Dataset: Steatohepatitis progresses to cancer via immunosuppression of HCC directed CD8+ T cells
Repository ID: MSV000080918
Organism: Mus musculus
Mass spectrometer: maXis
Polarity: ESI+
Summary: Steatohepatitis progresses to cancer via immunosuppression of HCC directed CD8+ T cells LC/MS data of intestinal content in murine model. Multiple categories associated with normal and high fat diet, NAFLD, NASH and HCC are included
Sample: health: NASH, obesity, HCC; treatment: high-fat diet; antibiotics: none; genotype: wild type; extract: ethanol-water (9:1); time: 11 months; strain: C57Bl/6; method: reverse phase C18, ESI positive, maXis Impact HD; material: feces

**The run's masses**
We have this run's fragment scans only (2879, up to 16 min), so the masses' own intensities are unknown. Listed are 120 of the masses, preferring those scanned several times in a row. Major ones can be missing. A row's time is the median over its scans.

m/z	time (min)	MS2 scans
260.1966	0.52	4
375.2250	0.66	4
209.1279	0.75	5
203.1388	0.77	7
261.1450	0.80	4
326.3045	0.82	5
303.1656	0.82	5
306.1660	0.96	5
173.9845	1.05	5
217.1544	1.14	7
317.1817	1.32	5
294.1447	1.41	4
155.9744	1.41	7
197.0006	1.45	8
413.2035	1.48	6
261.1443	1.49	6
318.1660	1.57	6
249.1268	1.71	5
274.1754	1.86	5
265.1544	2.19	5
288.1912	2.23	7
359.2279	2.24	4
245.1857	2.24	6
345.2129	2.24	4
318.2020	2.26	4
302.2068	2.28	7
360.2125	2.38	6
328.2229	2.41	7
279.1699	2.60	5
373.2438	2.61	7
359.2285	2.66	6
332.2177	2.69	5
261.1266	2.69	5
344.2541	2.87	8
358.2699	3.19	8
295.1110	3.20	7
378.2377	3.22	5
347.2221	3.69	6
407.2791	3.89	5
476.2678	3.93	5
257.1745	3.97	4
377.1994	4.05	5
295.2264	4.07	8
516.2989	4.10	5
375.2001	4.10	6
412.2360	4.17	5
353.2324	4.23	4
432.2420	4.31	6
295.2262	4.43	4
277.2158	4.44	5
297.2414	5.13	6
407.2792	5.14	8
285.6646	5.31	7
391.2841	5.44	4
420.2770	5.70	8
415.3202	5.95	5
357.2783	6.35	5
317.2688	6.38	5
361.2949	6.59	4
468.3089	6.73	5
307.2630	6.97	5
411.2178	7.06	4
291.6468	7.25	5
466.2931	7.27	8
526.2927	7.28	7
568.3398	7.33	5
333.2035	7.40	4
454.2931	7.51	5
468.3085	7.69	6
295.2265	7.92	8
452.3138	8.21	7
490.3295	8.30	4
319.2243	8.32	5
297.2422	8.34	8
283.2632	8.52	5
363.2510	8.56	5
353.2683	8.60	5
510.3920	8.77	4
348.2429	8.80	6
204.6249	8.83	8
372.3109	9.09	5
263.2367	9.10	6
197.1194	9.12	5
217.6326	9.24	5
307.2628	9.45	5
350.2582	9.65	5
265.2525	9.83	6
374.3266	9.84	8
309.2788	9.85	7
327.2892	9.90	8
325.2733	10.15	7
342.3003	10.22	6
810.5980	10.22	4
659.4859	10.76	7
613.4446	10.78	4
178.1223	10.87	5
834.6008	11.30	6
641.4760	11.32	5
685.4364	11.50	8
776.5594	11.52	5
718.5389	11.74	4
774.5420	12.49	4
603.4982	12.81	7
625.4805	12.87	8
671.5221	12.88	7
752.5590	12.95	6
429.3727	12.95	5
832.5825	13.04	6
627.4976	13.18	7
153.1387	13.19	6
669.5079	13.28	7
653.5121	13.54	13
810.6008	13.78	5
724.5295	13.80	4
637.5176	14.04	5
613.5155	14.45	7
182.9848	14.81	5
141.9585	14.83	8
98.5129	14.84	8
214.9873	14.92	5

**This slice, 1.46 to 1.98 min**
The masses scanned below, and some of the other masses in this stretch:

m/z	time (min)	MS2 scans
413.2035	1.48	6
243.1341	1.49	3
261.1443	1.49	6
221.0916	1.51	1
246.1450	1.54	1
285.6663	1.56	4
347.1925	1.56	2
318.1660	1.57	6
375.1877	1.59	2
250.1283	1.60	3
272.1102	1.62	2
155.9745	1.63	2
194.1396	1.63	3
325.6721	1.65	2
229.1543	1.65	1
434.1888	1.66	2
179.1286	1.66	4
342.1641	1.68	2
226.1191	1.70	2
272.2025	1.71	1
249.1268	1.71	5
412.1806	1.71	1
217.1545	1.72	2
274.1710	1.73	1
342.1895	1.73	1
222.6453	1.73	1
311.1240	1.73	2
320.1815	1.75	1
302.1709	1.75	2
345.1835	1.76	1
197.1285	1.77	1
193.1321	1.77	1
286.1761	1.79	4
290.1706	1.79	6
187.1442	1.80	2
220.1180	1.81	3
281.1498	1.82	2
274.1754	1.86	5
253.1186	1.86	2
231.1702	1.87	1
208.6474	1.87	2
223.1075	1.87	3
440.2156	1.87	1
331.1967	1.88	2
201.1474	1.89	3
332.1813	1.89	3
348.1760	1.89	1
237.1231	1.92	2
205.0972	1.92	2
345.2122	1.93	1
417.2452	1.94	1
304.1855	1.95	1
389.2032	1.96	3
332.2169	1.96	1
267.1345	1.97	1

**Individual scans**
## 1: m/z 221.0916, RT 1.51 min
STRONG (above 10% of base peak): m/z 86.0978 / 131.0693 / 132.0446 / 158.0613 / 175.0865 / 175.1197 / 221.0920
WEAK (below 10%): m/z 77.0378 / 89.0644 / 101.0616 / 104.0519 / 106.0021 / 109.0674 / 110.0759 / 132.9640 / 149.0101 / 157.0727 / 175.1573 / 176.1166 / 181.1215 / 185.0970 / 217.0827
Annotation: Precursor loses CH2O2 to 175.0865. C11H13N2O3+; most likely C11H12N2O3 as [M+H]+. No structure assigned.

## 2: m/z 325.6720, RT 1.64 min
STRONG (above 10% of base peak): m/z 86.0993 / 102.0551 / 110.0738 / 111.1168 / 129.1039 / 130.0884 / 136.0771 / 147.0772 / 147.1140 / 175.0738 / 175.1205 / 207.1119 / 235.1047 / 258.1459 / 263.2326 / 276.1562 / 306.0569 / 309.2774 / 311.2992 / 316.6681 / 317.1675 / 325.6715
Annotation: Low-mass fragments fit 111.1168 C8H15+, 102.0551 C4H8NO2+.

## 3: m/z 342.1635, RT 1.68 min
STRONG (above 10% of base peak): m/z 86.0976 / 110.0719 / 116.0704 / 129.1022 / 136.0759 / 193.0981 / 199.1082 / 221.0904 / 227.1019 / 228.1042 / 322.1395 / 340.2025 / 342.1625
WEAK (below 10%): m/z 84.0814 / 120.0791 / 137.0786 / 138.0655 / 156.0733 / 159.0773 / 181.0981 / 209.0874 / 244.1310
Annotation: Low-mass fragments fit 136.0759 C8H10NO+, 116.0704 C5H10NO2+, 84.0814 C5H10N+. Possible markers: 136.0759 (tyrosine immonium).

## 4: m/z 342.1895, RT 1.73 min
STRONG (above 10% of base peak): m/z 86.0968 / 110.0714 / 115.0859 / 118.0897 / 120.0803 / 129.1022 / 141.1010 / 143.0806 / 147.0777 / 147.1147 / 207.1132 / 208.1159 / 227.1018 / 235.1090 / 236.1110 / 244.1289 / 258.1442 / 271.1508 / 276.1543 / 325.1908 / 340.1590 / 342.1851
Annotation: Low-mass fragments fit 120.0803 C8H10N+, 115.0859 C5H11N2O+, 110.0714 C5H8N3+, 86.0968 C5H12N+. Possible markers: 120.0803 (phenylalanine immonium), 110.0714 (histidine immonium), 86.0968 (leucine or isoleucine immonium).

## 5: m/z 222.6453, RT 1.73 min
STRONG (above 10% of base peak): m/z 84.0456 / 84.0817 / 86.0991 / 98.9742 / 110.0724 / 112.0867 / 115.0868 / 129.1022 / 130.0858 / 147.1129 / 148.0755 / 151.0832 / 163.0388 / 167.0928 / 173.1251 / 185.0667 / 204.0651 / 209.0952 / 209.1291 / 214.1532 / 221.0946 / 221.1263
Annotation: Not annotated.

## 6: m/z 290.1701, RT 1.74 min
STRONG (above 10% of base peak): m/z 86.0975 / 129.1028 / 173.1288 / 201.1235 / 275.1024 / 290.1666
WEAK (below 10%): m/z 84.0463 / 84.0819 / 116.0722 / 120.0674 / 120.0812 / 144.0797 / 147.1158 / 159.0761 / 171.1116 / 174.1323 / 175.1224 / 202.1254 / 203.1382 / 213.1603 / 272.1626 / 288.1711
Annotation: C12H24N3O5+; most likely C12H23N3O5 as [M+H]+. No structure assigned. A better scan would help confirm this.
Possible structures for C12H23N3O5 [M+H]+ (probability): 5% Ser-Ala-Ile, CCC(C)C(NC(=O)C(C)NC(=O)C(N)CO)C(=O)O | 4% Ser-Ala-Leu, CC(C)CC(NC(=O)C(C)NC(=O)C(N)CO)C(=O)O | 4% Thr-Gly-Leu, CC(C)CC(NC(=O)CNC(=O)C(N)C(C)O)C(=O)O | 87% not listed

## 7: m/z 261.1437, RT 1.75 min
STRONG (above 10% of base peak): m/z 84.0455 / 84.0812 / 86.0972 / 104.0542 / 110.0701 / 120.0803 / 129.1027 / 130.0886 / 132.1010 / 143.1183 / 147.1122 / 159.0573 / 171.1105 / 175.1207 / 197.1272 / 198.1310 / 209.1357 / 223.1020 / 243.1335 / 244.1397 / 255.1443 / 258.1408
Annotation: Precursor loses H2O to 243.1335, CH2O2 + H2O to 197.1272, C5H7NO3 to 132.1010, C5H8O4 to 129.1027. C11H21N2O5+; most likely C11H20N2O5 as [M+H]+. No structure assigned. Class: Carboxylic acids and derivatives.
Possible structures for C11H20N2O5 [M+H]+ (probability): 6% Glu-Leu, CC(C)CC(NC(=O)C(N)CCC(=O)O)C(=O)O | 6% glutamylisoleucine, CCC(C)C(NC(=O)C(N)CCC(=O)O)C(=O)O | 5% gamma-Glutamylleucine, CC(C)CC(NC(=O)CCC(N)C(=O)O)C(=O)O | 83% not listed

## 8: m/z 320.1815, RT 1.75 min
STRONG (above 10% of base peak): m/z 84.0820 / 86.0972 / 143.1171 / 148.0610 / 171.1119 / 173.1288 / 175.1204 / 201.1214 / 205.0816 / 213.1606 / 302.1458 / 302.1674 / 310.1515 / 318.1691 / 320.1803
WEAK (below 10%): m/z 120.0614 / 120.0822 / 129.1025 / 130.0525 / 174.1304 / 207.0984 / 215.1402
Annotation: C13H26N3O6+; most likely C13H25N3O6 as [M+H]+. No structure assigned. A better scan would help confirm this.

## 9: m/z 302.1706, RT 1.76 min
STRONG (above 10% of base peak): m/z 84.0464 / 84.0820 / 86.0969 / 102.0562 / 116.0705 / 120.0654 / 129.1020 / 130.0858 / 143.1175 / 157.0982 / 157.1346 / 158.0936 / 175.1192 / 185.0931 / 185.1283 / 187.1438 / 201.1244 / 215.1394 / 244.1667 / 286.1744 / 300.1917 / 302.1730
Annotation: Elutes with scan 8, and together they fit one molecule, C13H25N3O6, as [M+H]+ there and [M+H-H2O]+ here. That would make the ion C13H24N3O5+.

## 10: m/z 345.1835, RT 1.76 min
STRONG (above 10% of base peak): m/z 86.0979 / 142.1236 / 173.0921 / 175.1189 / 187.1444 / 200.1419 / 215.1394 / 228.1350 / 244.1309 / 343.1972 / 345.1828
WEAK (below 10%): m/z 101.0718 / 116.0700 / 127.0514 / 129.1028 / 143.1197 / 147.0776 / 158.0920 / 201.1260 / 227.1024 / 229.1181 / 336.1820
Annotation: Low-mass fragments fit 173.0921 C7H13N2O3+, 158.0920 C6H12N3O2+, 142.1236 C8H16NO+, 129.1028 C6H13N2O+, 101.0718 C4H9N2O+.

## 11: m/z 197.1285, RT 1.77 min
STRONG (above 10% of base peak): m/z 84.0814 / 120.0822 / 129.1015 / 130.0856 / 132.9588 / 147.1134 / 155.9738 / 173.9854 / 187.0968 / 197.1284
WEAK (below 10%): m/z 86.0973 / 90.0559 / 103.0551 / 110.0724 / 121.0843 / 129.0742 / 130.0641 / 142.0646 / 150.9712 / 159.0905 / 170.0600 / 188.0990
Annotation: Ion formula C10H17N2O2+; adduct and structure open. A better scan would help confirm this.

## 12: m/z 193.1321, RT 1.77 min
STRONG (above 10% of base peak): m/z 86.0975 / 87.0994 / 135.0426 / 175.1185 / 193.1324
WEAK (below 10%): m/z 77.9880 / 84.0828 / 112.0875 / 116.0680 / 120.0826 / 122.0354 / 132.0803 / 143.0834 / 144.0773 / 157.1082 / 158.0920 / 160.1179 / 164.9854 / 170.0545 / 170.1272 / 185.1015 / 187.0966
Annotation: Low-mass fragments fit 132.0803 C9H10N+.

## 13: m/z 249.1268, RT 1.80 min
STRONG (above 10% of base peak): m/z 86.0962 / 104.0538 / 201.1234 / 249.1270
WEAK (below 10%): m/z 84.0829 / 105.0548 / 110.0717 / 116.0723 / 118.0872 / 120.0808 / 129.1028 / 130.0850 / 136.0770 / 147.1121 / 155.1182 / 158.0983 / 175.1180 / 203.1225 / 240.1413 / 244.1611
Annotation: Precursor loses CH4S to 201.1234. Ion formula probably C10H21N2O3S+. This spectrum alone may not be enough to confirm it.
Possible structures for C10H20N2O3S [M+H]+ (probability): 24% met-val, CSCCC(N)C(=O)NC(C(=O)O)C(C)C | 76% not listed

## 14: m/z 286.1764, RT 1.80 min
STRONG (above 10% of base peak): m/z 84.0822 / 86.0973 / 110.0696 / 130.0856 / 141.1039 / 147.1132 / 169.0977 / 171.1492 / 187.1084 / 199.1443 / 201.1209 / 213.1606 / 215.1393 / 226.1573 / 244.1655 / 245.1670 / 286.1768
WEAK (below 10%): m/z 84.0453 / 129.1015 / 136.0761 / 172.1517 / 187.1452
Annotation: Precursor loses C2H2O to 244.1655. C13H24N3O4+; most likely C13H23N3O4 as [M+H]+. No structure assigned.
Possible structures for C13H23N3O4 [M+H]+ (probability): 24% Ala-Pro-Val, CC(N)C(=O)N1CCCC1C(=O)NC(C(=O)O)C(C)C | 76% not listed

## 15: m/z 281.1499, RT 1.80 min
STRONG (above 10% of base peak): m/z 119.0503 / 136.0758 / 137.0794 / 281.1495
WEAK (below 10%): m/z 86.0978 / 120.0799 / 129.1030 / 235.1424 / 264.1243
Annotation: C14H21N2O4+; most likely C14H20N2O4 as [M+H]+. No structure assigned. Class: Carboxylic acids and derivatives. A better scan would help confirm this.
Possible structures for C14H20N2O4 [M+H]+ (probability): 7% Tyrosyl-Valine, CC(C)C(NC(=O)C(N)Cc1ccc(O)cc1)C(=O)O | 4% CCCC(NC(=O)C(N)Cc1ccc(O)cc1)C(=O)O (in silico) | 3% CCOC(=O)C(C)NC(=O)C(N)Cc1ccc(O)cc1 | 86% not listed

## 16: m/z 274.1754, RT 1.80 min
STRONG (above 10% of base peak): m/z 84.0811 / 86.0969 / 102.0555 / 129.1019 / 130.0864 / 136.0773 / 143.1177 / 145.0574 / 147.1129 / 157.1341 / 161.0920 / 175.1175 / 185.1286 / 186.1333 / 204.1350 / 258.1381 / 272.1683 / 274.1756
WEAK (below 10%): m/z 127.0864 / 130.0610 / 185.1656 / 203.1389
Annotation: C12H24N3O4+; most likely C12H23N3O4 as [M+H]+. No structure assigned.

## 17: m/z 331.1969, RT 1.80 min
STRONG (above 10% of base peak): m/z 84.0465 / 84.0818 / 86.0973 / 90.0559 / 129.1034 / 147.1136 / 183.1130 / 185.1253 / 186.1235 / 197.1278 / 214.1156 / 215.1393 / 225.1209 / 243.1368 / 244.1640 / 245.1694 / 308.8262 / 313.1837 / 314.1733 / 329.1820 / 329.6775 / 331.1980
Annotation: C14H27N4O5+; most likely C14H26N4O5 as [M+H]+. No structure assigned. A better scan would help confirm this.

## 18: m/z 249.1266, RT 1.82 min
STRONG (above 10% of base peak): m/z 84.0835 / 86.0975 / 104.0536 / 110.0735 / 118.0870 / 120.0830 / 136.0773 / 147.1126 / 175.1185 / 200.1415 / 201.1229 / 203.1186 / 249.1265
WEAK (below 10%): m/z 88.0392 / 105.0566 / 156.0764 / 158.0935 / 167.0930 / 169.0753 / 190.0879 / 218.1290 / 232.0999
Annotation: Precursor loses NH3 to 232.0999, CH4S to 201.1229, C5H7NO3 to 120.0830. [M+H]+ of C10H20N2O3S; a weak lead is met-val, CSCCC(N)C(=O)NC(C(=O)O)C(C)C or something close to it. Class: Carboxylic acids and derivatives.

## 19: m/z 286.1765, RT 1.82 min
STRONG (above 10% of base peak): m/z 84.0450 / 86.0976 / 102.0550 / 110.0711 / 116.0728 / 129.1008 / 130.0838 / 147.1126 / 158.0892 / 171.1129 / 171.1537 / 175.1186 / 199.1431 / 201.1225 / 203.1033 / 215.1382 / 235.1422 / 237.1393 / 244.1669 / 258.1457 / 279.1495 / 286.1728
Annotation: Precursor loses C2H4 to 258.1457, C2H2O to 244.1669. Low-mass fragments fit 147.1126 C6H15N2O2+, 110.0711 C5H8N3+, 102.0550 C4H8NO2+, 84.0450 C4H6NO+. Possible markers: 110.0711 (histidine immonium), 84.0450 (glutamate or glutamine fragment).

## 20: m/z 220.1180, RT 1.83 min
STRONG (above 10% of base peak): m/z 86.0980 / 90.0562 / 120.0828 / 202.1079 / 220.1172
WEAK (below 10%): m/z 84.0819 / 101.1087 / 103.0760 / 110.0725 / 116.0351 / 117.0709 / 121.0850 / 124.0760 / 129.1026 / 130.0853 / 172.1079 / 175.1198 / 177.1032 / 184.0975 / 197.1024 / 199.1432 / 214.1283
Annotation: Precursor loses H2O to 202.1079, 2 H2O to 184.0975. Ion formula C9H18NO5+; adduct and structure open.

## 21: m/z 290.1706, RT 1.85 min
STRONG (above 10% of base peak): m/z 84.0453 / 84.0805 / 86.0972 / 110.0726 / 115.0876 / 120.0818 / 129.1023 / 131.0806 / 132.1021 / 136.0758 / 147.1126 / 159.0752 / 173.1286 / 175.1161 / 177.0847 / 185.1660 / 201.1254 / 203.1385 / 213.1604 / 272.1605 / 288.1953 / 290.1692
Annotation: Precursor loses H2O to 272.1605. Low-mass fragments fit 147.1126 C6H15N2O2+, 132.1021 C6H14NO2+, 129.1023 C6H13N2O+, 86.0972 C5H12N+, 84.0805 C5H10N+. Possible markers: 86.0972 (leucine or isoleucine immonium).

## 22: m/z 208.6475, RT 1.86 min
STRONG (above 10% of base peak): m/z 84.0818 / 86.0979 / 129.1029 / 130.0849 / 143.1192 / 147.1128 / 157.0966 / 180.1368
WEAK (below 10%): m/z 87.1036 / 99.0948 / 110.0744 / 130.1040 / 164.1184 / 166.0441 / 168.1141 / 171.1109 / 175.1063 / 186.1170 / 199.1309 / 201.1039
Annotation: Unassigned.

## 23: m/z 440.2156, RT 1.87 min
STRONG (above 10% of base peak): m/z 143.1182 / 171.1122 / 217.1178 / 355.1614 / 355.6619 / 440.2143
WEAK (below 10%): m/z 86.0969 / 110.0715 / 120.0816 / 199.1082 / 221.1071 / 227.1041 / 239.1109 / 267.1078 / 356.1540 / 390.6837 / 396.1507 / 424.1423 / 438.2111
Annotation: Low-mass fragments fit 143.1182 C7H15N2O+, 110.0715 C5H8N3+.

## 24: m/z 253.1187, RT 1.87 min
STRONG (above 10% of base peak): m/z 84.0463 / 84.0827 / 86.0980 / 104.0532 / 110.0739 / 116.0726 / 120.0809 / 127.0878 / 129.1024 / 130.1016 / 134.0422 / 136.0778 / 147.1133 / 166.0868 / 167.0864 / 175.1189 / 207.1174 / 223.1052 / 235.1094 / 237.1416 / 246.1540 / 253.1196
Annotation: Precursor loses H2O to 235.1094. Ion formula C12H17N2O4+; adduct and structure open. A better scan would help confirm this.

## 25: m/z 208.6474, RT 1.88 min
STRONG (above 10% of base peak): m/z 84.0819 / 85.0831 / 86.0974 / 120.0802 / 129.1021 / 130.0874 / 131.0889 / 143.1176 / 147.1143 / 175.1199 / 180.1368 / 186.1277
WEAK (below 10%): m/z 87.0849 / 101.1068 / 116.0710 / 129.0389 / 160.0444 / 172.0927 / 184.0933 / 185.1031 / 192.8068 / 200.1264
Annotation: Unknown.

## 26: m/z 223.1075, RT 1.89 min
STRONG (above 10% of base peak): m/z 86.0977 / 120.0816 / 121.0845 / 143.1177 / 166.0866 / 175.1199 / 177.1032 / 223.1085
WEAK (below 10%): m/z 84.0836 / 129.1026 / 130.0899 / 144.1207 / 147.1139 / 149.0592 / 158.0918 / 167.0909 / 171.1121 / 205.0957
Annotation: Precursor loses CH2O2 to 177.1032. [M+H]+ of C11H14N2O3; a weak lead is Glycyl-phenylalanine, NCC(=O)NC(Cc1ccccc1)C(=O)O or something close to it. Class: Carboxylic acids and derivatives. A better scan would help confirm this.

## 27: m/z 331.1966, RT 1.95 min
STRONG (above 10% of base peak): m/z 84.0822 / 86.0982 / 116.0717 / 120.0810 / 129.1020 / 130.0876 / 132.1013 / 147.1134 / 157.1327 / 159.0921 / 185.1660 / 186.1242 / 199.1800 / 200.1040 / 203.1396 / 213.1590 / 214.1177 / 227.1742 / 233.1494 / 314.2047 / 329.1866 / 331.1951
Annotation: C14H27N4O5+; most likely C14H26N4O5 as [M+H]+. No structure assigned.

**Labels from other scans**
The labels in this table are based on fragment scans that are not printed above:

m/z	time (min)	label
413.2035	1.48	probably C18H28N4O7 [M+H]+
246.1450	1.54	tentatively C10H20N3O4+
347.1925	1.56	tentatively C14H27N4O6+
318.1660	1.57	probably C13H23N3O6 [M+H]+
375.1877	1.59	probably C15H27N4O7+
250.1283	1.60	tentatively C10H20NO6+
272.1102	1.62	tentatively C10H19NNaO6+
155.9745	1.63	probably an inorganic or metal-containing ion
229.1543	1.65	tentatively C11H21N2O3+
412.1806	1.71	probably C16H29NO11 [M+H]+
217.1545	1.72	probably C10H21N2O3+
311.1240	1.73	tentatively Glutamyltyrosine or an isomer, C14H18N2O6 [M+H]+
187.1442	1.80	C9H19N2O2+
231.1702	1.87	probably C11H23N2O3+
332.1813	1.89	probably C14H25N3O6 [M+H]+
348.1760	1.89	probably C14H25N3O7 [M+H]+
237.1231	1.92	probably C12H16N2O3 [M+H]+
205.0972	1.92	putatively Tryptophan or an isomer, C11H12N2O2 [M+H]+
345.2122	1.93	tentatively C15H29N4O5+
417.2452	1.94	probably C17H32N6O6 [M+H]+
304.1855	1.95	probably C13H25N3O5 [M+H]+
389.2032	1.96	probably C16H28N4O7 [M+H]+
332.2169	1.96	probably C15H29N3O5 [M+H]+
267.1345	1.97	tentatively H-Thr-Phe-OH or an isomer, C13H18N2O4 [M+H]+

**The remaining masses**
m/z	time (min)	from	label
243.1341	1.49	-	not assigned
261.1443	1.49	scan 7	probably C11H20N2O5 [M+H]+
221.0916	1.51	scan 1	probably C11H12N2O3 [M+H]+
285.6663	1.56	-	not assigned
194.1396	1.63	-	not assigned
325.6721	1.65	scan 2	not assigned
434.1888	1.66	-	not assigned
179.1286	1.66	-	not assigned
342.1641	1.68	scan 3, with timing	probably [M+Na]+ of the molecule that gives 320.1815 (C13H25N3O6)
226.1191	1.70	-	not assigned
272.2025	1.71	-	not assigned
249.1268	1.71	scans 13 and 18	tentatively met-val or an isomer, C10H20N2O3S [M+H]+
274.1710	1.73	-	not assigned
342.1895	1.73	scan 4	not assigned
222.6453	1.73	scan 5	not assigned
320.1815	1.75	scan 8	probably C13H25N3O6 [M+H]+
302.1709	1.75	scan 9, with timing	probably [M+H-H2O]+ of the molecule that gives 320.1815 (C13H25N3O6)
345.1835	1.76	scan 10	not assigned
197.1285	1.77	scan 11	probably C10H17N2O2+
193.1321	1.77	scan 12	not assigned
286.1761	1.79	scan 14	probably C13H23N3O4 [M+H]+
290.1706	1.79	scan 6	probably C12H23N3O5 [M+H]+
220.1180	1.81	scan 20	probably C9H18NO5+
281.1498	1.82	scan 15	probably C14H20N2O4 [M+H]+
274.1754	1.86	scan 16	probably C12H23N3O4 [M+H]+
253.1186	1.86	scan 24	probably C12H17N2O4+
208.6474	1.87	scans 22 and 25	not assigned
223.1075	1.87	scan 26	tentatively Glycyl-phenylalanine or an isomer, C11H14N2O3 [M+H]+
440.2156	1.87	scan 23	not assigned
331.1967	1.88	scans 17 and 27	probably C14H26N4O5 [M+H]+
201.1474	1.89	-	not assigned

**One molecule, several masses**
- At 1.75 min, 3 masses probably come from one molecule, C13H25N3O6: 320.1815 [M+H]+, 342.1641 [M+Na]+ and 302.1709 [M+H-H2O]+.